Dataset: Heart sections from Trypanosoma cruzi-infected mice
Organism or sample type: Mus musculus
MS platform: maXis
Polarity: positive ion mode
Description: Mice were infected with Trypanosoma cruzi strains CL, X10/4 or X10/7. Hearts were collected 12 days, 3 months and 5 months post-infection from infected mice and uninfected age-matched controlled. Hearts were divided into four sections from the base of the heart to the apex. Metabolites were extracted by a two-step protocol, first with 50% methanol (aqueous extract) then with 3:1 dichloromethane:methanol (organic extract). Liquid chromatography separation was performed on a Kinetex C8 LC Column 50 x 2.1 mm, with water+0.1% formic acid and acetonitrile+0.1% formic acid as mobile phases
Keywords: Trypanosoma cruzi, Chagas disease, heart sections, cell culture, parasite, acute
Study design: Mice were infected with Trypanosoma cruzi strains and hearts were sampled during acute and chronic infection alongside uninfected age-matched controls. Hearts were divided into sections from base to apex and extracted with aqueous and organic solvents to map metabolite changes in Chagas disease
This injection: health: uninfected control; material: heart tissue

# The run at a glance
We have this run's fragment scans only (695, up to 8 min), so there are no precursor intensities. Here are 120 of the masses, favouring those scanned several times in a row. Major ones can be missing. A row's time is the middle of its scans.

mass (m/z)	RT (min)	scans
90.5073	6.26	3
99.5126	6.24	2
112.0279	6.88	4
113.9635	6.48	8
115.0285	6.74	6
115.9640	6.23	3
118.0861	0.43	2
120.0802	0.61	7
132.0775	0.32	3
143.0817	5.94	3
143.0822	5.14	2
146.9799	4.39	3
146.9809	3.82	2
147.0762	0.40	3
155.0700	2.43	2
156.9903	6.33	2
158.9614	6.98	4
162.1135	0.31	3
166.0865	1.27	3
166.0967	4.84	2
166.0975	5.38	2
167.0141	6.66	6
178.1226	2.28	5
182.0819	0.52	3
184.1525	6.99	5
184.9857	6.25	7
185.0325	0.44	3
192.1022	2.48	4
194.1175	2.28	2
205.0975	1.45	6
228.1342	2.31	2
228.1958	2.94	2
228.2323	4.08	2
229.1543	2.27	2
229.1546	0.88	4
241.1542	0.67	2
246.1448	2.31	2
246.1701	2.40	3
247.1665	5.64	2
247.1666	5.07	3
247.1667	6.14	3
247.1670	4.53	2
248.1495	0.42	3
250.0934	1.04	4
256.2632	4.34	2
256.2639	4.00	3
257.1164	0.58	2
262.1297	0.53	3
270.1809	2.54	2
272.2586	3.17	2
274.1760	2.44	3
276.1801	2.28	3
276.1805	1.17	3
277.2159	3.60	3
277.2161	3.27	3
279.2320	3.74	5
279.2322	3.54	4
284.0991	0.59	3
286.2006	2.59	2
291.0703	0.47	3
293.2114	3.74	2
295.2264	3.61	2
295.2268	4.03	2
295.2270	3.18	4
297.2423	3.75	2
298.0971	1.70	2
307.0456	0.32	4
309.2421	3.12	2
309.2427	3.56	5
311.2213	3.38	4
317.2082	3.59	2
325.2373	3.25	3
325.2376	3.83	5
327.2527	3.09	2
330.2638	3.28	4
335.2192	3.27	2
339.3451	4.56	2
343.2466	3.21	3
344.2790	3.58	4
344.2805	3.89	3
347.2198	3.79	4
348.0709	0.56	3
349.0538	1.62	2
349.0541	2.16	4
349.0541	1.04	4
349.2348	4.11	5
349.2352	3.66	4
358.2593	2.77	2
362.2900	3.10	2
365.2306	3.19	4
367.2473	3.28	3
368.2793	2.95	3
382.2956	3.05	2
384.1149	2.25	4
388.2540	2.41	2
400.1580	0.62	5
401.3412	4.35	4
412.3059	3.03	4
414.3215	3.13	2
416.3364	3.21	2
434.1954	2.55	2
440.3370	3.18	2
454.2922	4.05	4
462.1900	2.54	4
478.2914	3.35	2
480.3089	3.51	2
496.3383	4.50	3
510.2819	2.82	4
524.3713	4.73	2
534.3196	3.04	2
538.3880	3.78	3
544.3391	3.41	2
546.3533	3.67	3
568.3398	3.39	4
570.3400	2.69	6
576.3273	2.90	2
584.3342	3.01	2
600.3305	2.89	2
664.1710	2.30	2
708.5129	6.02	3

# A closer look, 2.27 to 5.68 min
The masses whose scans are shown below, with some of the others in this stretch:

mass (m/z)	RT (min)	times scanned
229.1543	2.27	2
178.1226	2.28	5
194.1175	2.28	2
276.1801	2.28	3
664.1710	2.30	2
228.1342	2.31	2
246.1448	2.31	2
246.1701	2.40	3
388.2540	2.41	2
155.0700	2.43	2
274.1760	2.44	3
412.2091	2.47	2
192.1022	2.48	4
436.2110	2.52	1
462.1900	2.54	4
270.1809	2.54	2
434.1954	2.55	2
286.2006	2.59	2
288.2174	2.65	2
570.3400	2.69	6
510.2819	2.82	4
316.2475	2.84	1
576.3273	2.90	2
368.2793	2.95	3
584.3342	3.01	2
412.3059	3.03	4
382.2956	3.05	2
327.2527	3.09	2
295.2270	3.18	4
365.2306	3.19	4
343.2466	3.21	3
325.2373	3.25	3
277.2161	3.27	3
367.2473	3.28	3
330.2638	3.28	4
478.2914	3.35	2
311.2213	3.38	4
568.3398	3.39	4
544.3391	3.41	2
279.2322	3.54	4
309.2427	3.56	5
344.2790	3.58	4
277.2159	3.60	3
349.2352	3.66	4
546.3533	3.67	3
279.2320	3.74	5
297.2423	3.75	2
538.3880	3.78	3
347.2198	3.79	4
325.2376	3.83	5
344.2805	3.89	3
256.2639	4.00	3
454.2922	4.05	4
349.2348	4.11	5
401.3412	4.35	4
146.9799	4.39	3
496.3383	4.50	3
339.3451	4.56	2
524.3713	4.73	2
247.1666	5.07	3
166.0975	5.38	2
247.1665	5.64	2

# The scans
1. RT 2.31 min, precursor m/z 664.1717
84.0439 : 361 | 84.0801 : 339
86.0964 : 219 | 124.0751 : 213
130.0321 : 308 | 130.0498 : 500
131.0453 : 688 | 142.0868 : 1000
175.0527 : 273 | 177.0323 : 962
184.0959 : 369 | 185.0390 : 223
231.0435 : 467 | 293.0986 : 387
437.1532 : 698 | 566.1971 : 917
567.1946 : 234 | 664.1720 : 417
Neutral losses: H3PO4 to 566.1971. Small ions: 142.0868 C7H12NO2+, 130.0498 C5H8NO3+, 86.0964 C5H12N+, 84.0801 C5H10N+, 84.0439 C4H6NO+. Formula: undetermined. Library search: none.

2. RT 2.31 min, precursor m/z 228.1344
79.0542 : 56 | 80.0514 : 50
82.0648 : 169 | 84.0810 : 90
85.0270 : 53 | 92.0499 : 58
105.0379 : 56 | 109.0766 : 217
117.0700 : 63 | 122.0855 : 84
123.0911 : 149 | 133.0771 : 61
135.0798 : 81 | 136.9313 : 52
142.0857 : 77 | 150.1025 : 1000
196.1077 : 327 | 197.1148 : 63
Tentative composition C10H18N3O3+. A better scan would help confirm this. (p = 0.68).
Peak formulas, by exact mass: 196.1077: C9H14N3O2+ (CH4O lost); 150.1025: C8H12N3+ (C2H6O3 lost); 142.0857: C7H12NO2+ (C3H6N2O lost); 135.0798: C9H11O+ (CH7N3O2 lost); 123.0911: C7H11N2+ (C3H7NO3 lost); 117.0700: C9H9+; 109.0766: C6H9N2+ (C4H9NO3 lost); 92.0499: C6H6N+ (C4H12N2O3 lost); 84.0810: C5H10N+ (C5H8N2O3 lost); 82.0648: C5H8N+ (C5H10N2O3 lost); 79.0542: C6H7+ (C4H11N3O3 lost)

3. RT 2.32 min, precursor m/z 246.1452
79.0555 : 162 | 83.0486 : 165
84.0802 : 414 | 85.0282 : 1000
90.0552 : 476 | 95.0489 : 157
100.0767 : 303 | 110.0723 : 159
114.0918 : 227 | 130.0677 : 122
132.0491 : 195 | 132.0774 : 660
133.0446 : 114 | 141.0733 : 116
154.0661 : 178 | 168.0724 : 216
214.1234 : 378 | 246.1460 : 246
Small ions: 114.0918 C6H12NO+, 90.0552 C3H8NO2+, 85.0282 C4H5O2+, 84.0802 C5H10N+. Ranked ion formulas (unconfirmed): C10H20N3O4+, score 0.15. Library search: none.

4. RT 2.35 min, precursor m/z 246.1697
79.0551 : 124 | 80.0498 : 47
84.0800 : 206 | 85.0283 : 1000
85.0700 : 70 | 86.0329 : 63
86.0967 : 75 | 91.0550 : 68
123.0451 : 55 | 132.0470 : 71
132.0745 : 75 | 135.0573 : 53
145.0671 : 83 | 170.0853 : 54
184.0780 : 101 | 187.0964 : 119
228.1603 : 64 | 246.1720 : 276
Composition C12H24NO4+; not identified further. (p = 0.99).
Peak formulas, by exact mass: 246.1720: C12H24NO4+ (precursor); 228.1603: C12H22NO3+ (H2O lost); 187.0964: C9H15O4+ (C3H9N lost); 91.0550: C7H7+; 86.0967: C5H12N+ (C7H12O4 lost); 85.0283: C4H5O2+ (C8H19NO2 lost); 84.0800: C5H10N+ (C7H14O4 lost); 80.0498: C5H6N+; 79.0551: C6H7+

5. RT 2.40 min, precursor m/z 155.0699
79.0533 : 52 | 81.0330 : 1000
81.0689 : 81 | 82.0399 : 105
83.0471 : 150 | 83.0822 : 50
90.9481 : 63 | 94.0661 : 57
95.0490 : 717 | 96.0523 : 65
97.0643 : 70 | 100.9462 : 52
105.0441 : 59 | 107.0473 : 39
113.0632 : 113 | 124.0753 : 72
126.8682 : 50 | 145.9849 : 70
Composition C8H11O3+; not identified further. A better scan would help confirm this. (p = 0.97).
Peak formulas, by exact mass: 97.0643: C6H9O+ (C2H2O2 lost); 95.0490: C6H7O+ (C2H4O2 lost); 81.0689: C6H9+ (C2H2O3 lost); 81.0330: C5H5O+ (C3H6O2 lost); 79.0533: C6H7+ (C2H4O3 lost)
Chance of each structure for C8H10O3 [M+H]+: methyl 3-(furan-2-yl)propanoate, COC(=O)CCc1ccco1: 15%; methyl 3-(furan-3-yl)propanoate, COC(=O)CCc1ccoc1: 3%; something else: 82%

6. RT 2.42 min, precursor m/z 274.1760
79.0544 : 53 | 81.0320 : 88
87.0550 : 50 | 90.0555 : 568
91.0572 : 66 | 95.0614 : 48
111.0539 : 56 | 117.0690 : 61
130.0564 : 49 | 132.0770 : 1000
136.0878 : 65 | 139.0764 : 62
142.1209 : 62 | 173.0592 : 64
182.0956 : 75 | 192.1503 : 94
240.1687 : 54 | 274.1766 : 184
Tentative composition C12H24N3O4+. (p = 0.80). Likely class: Carboxylic acids and derivatives. A better scan would help confirm this.
Peak formulas, by exact mass: 274.1766: C12H24N3O4+ (precursor); 192.1503: C11H18N3+; 139.0764: C8H11O2+ (C4H13N3O2 lost); 136.0878: C7H10N3+; 132.0770: C4H10N3O2+ (C8H14O2 lost); 117.0690: C9H9+; 90.0555: C3H8NO2+ (C9H16N2O2 lost); 87.0550: C3H7N2O+ (C9H17NO3 lost); 79.0544: C6H7+ (C6H17N3O4 lost)

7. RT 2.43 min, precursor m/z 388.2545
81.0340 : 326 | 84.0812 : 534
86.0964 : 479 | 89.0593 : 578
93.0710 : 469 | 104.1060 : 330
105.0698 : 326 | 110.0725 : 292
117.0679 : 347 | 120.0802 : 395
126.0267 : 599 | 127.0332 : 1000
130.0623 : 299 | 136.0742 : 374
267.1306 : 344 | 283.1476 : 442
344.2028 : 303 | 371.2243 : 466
Tentative composition C16H38NO9+. A better scan would help confirm this.

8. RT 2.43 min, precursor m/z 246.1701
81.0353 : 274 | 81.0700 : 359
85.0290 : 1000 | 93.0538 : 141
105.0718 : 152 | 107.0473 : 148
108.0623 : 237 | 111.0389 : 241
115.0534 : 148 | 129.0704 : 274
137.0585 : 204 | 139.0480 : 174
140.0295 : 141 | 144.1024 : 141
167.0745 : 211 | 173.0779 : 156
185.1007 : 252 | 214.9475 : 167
Composition C12H24NO4+; not identified further. Much of the strong signal is not assigned to this ion.

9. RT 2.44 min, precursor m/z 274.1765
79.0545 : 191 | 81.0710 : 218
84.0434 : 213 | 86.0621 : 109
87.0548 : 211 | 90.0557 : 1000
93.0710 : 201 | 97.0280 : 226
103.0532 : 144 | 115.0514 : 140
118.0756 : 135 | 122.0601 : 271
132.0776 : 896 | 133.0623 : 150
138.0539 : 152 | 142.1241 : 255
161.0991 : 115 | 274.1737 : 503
Small ions: 90.0557 C3H8NO2+, 87.0548 C3H7N2O+, 79.0545 C6H7+. Ranked ion formulas (unconfirmed): C12H24N3O4+, score 0.08. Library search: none.

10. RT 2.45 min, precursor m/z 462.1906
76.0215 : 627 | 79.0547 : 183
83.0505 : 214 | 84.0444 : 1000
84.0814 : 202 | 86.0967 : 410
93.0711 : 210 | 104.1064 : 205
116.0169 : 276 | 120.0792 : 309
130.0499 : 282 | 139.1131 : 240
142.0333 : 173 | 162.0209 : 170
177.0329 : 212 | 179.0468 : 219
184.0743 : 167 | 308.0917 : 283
Tentative composition C19H32N3O8S+. (p = 0.76). Likely class: Carboxylic acids and derivatives.
Peak formulas, by exact mass: 308.0917: C10H18N3O6S+ (C9H14O2 lost); 130.0499: C5H8NO3+; 116.0169: C4H6NOS+; 104.1064: C5H14NO+; 86.0967: C5H12N+; 84.0814: C5H10N+; 84.0444: C4H6NO+; 79.0547: C6H7+; 76.0215: C2H6NS+

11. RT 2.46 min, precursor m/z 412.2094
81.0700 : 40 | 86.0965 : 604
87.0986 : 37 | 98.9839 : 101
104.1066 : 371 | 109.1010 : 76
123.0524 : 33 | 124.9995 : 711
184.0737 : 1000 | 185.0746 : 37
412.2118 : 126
A weak lead: LPC 9:1;O, C17H34NO8P, [M+H]+. (p = 0.73).
Peak formulas, by exact mass: 412.2118: C17H35NO8P+ (precursor); 184.0737: C5H15NO4P+; 124.9995: C2H6O4P+; 109.1010: C8H13+; 104.1066: C5H14NO+; 98.9839: H4O4P+; 86.0965: C5H12N+; 81.0700: C6H9+

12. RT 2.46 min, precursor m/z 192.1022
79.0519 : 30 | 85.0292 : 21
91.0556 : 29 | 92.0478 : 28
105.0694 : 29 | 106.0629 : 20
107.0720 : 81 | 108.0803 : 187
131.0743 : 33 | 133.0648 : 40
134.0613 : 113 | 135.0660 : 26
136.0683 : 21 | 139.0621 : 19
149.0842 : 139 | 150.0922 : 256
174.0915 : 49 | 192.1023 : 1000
Composition C11H14NO2+; not identified further. A better scan would help confirm this. (p = 0.96).
Peak formulas, by exact mass: 192.1023: C11H14NO2+ (precursor); 174.0915: C11H12NO+ (H2O lost); 150.0922: C9H12NO+ (C2H2O lost); 149.0842: C9H11NO+•; 133.0648: C9H9O+ (C2H5NO lost); 108.0803: C7H10N+ (C4H4O2 lost); 107.0720: C7H9N+•; 105.0694: C8H9+ (C3H5NO2 lost); 85.0292: C4H5O2+ (C7H9N lost)

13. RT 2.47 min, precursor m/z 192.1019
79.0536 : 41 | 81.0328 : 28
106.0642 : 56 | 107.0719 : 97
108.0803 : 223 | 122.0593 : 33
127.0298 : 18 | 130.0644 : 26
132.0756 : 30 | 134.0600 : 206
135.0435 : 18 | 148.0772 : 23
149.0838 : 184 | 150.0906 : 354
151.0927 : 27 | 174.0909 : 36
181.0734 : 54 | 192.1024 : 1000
Composition C11H14NO2+; not identified further. (p = 1.00). Likely class: Pyridines and derivatives.
Peak formulas, by exact mass: 192.1024: C11H14NO2+ (precursor); 174.0909: C11H12NO+ (H2O lost); 150.0906: C9H12NO+ (C2H2O lost); 149.0838: C9H11NO+•; 135.0435: C8H7O2+ (C3H7N lost); 134.0600: C8H8NO+ (C3H6O lost); 130.0644: C9H8N+ (C2H6O2 lost); 122.0593: C7H8NO+ (C4H6O lost); 108.0803: C7H10N+ (C4H4O2 lost); 106.0642: C7H8N+ (C4H6O2 lost); 81.0328: C5H5O+ (C6H9NO lost); 79.0536: C6H7+ (C5H7NO2 lost)

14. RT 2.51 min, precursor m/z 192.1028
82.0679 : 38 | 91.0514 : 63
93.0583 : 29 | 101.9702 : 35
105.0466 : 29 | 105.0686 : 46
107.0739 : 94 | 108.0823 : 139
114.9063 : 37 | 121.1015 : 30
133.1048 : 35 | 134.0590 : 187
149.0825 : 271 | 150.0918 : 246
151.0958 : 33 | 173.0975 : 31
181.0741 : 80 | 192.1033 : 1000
Composition C11H14NO2+; not identified further. A better scan would help confirm this.

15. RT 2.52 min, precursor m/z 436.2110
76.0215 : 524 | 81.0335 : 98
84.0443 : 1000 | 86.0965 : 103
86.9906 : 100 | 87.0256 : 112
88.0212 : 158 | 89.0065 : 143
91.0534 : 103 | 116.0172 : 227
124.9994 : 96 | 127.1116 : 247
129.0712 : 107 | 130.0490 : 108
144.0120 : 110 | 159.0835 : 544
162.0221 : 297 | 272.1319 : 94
Likely formula C18H33N3O7S ([M+H]+, ion C18H34N3O7S+). (p = 0.91). Likely class: Carboxylic acids and derivatives.
Peak formulas, by exact mass: 272.1319: C13H22NO3S+ (C5H12N2O4 lost); 162.0221: C5H8NO3S+; 159.0835: C8H15OS+; 144.0120: C5H6NO2S+; 130.0490: C5H8NO3+; 127.1116: C8H15O+; 116.0172: C4H6NOS+; 91.0534: C7H7+; 89.0065: C3H5OS+; 88.0212: C3H6NS+; 87.0256: C4H7S+; 86.9906: C3H3OS+; 86.0965: C5H12N+; 84.0443: C4H6NO+; 81.0335: C5H5O+; 76.0215: C2H6NS+
Chance of each structure for C18H33N3O7S [M+H]+: NC(CCC(=O)NC(CSCCCCCCCCO)C(=O)NCC(=O)O)C(=O)O (in silico): 7%; CCCCCC(O)CCSCC(NC(=O)CCC(N)C(=O)O)C(=O)NCC(=O)O (in silico): 3%; something else: 90%

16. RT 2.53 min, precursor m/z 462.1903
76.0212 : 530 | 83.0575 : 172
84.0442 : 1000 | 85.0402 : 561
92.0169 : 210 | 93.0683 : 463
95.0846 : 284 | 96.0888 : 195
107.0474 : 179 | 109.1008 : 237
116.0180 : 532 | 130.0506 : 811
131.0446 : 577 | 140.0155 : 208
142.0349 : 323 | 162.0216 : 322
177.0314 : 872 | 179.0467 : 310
Likely formula C19H31N3O8S ([M+H]+, ion C19H32N3O8S+). (p = 0.77). Likely class: Carboxylic acids and derivatives.
Peak formulas, by exact mass: 162.0216: C5H8NO3S+; 142.0349: C2H8NO6+; 140.0155: C6H6NOS+; 131.0446: C4H7N2O3+; 130.0506: C5H8NO3+; 109.1008: C8H13+; 107.0474: C5H5N3+•; 95.0846: C7H11+; 92.0169: C2H6NOS+; 85.0402: C3H5N2O+; 84.0442: C4H6NO+; 76.0212: C2H6NS+

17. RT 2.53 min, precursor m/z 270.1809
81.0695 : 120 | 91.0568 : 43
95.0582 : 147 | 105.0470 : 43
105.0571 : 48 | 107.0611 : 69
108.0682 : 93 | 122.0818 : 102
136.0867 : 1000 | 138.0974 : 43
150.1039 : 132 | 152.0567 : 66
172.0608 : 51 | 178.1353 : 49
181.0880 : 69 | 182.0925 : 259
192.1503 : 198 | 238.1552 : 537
Likely formula C13H23N3O3 ([M+H]+, ion C13H24N3O3+). (p = 0.79).
Peak formulas, by exact mass: 238.1552: C12H20N3O2+ (CH4O lost); 192.1503: C11H18N3+ (C2H6O3 lost); 182.0925: C8H12N3O2+ (C5H12O lost); 150.1039: C10H14O+•; 136.0867: C7H10N3+ (C6H14O3 lost); 122.0818: C4H12NO3+ (C9H12N2 lost); 107.0611: C6H7N2+ (C7H17NO3 lost); 81.0695: C6H9+ (C7H15N3O3 lost)

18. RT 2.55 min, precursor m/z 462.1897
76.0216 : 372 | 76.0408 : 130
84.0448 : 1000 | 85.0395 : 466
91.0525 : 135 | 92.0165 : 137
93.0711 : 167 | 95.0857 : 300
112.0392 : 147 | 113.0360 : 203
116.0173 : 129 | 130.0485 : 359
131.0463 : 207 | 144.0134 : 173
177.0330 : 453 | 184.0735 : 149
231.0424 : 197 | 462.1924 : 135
Likely formula C19H31N3O8S ([M+H]+, ion C19H32N3O8S+). (p = 0.77). Likely class: Carboxylic acids and derivatives.
Peak formulas, by exact mass: 462.1924: C19H32N3O8S+ (precursor); 231.0424: C8H11N2O4S+; 116.0173: C4H6NOS+; 112.0392: C5H6NO2+; 95.0857: C7H11+; 92.0165: C2H6NOS+; 85.0395: C3H5N2O+; 84.0448: C4H6NO+; 76.0216: C2H6NS+

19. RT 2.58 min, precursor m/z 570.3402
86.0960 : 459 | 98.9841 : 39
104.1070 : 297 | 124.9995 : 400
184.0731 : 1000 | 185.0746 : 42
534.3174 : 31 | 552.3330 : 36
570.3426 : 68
Small ions: 104.1070 C5H14NO+, 86.0960 C5H12N+. Ranked ion formulas (unconfirmed): C31H49NNaO7+, score 0.40. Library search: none.

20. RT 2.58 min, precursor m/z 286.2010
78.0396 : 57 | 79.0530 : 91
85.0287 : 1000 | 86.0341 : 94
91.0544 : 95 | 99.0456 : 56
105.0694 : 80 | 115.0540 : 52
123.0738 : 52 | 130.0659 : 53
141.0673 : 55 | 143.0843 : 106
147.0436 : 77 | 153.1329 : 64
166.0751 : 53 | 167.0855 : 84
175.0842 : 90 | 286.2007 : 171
Composition C15H28NO4+; not identified further. (p = 0.97).
Peak formulas, by exact mass: 286.2007: C15H28NO4+ (precursor); 147.0436: C9H7O2+; 130.0659: C9H8N+; 115.0540: C9H7+; 105.0694: C8H9+; 91.0544: C7H7+; 85.0287: C4H5O2+

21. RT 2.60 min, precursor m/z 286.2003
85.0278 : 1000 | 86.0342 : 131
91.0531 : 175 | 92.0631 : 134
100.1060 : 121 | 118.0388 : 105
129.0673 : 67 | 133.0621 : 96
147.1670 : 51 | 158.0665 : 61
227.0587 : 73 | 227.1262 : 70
Composition C15H28NO4+; not identified further. A better scan would help confirm this. (p = 0.96).
Peak formulas, by exact mass: 85.0278: C4H5O2+

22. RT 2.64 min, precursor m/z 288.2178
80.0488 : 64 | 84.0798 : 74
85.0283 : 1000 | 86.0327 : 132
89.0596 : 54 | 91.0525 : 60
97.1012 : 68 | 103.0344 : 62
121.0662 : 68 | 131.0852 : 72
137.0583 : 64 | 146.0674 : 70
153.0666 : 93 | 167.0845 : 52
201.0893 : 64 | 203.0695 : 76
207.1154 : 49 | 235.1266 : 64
Composition C15H30NO4+; not identified further. (p = 0.95). Likely class: Fatty Acyls.
Peak formulas, by exact mass: 131.0852: C10H11+; 97.1012: C7H13+ (C8H17NO4 lost); 85.0283: C4H5O2+; 84.0798: C5H10N+; 80.0488: C5H6N+

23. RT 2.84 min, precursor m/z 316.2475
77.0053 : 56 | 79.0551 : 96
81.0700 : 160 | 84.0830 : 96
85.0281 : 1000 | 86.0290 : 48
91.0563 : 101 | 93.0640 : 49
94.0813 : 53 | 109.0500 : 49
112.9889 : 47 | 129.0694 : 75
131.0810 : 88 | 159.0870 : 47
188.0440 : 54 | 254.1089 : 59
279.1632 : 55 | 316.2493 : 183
Composition C17H34NO4+; not identified further. (p = 0.99).
Peak formulas, by exact mass: 316.2493: C17H34NO4+ (precursor); 129.0694: C10H9+; 109.0500: C3H9O4+; 85.0281: C4H5O2+; 81.0700: C6H9+; 79.0551: C6H7+

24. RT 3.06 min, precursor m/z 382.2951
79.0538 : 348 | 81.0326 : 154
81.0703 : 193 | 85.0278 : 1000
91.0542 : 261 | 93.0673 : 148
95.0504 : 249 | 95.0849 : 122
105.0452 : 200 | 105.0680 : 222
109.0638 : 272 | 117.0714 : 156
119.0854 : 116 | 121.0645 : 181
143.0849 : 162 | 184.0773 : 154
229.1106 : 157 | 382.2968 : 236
Composition C22H40NO4+; not identified further. (p = 0.91).
Peak formulas, by exact mass: 382.2968: C22H40NO4+ (precursor); 143.0849: C11H11+; 121.0645: C8H9O+; 119.0854: C9H11+; 109.0638: C7H9O+; 95.0849: C7H11+; 91.0542: C7H7+; 85.0278: C4H5O2+; 81.0703: C6H9+; 81.0326: C5H5O+; 79.0538: C6H7+

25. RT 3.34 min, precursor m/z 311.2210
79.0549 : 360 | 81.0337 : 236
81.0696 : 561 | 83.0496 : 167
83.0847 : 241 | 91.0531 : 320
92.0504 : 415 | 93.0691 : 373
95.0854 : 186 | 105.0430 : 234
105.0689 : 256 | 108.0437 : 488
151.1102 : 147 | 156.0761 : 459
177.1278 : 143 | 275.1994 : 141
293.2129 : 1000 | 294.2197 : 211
Composition C18H31O4+; not identified further. (p = 0.93).
Peak formulas, by exact mass: 294.2197: C18H30O3+•; 293.2129: C18H29O3+ (H2O lost); 275.1994: C18H27O2+ (2 H2O lost); 177.1278: C12H17O+ (C6H14O3 lost); 105.0689: C8H9+; 95.0854: C7H11+; 93.0691: C7H9+; 83.0847: C6H11+; 83.0496: C5H7O+; 81.0696: C6H9+; 81.0337: C5H5O+; 79.0549: C6H7+

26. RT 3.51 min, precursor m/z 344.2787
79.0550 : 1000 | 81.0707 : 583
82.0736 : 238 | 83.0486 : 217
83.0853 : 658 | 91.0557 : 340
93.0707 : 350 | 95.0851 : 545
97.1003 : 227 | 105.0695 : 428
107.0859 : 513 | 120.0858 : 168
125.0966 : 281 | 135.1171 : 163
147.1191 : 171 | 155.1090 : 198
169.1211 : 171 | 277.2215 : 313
Composition C19H38NO4+; not identified further. (p = 0.94).
Peak formulas, by exact mass: 135.1171: C10H15+; 125.0966: C8H13O+; 107.0859: C8H11+; 105.0695: C8H9+; 97.1003: C7H13+; 95.0851: C7H11+; 93.0707: C7H9+; 83.0853: C6H11+; 83.0486: C5H7O+; 81.0707: C6H9+; 79.0550: C6H7+

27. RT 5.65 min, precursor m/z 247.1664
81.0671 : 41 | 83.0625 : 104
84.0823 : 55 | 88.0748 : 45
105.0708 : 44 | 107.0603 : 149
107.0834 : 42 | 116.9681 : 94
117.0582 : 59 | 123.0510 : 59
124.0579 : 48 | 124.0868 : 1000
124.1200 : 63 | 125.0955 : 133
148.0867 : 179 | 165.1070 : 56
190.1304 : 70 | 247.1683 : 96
Composition C12H19N6+; not identified further. (p = 0.92).
Peak formulas, by exact mass: 247.1683: C12H19N6+ (precursor); 148.0867: C8H10N3+ (C4H9N3 lost); 124.0868: C6H10N3+ (C6H9N3 lost); 107.0603: C6H7N2+ (C6H12N4 lost); 105.0708: C8H9+ (C4H10N6 lost)

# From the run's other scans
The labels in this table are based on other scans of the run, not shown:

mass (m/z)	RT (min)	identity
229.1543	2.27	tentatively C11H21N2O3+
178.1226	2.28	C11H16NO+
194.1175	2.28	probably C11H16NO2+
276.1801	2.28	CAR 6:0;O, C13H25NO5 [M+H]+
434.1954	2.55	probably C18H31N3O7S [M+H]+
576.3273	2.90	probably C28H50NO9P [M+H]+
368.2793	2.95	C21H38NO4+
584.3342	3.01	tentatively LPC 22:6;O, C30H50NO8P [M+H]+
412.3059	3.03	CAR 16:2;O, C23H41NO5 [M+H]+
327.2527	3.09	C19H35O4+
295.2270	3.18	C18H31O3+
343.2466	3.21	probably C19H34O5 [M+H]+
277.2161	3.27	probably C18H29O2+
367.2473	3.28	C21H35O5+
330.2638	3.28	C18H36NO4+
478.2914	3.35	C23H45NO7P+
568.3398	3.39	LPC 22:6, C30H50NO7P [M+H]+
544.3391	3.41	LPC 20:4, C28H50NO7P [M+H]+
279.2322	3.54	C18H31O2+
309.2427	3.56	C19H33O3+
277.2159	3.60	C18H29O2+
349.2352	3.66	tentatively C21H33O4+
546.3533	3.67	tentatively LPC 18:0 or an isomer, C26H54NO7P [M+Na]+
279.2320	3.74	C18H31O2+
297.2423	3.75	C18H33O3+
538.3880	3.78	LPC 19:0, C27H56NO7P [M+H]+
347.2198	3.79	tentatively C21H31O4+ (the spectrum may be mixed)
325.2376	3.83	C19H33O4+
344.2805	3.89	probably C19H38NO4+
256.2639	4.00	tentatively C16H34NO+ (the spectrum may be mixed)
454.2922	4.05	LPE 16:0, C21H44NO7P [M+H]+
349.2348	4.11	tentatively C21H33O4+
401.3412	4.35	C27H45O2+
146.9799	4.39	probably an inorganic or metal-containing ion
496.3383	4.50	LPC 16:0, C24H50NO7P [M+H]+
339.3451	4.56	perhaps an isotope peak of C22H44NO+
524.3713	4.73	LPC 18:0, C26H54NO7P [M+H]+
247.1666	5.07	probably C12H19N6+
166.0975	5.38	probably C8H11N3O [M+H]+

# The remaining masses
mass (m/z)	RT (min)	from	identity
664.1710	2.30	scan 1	unknown
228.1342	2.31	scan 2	tentatively C10H18N3O3+
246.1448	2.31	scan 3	unknown
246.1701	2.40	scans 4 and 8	C12H24NO4+
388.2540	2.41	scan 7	tentatively C16H38NO9+
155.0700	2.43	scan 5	probably C8H11O3+
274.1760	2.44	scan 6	tentatively C12H24N3O4+
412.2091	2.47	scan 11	tentatively LPC 9:1;O, C17H34NO8P [M+H]+
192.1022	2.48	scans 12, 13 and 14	probably C11H14NO2+
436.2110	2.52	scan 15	probably C18H33N3O7S [M+H]+
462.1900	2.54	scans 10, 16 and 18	probably C19H31N3O8S [M+H]+
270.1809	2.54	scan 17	probably C13H23N3O3 [M+H]+
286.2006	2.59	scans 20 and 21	C15H28NO4+
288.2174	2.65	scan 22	C15H30NO4+
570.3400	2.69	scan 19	unknown
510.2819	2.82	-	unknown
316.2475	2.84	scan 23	C17H34NO4+
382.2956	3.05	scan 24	C22H40NO4+
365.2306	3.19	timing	probably [M+Na]+ of the molecule that gives 343.2466 (C19H34O5)
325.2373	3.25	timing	probably [M+H-H2O]+ of the molecule that gives 343.2466 (C19H34O5)
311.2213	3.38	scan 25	C18H31O4+
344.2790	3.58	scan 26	C19H38NO4+
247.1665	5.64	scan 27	C12H19N6+

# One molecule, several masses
- At 3.21 min, 3 masses probably come from one molecule, C19H34O5: 343.2466 [M+H]+, 365.2306 [M+Na]+ and 325.2373 [M+H-H2O]+.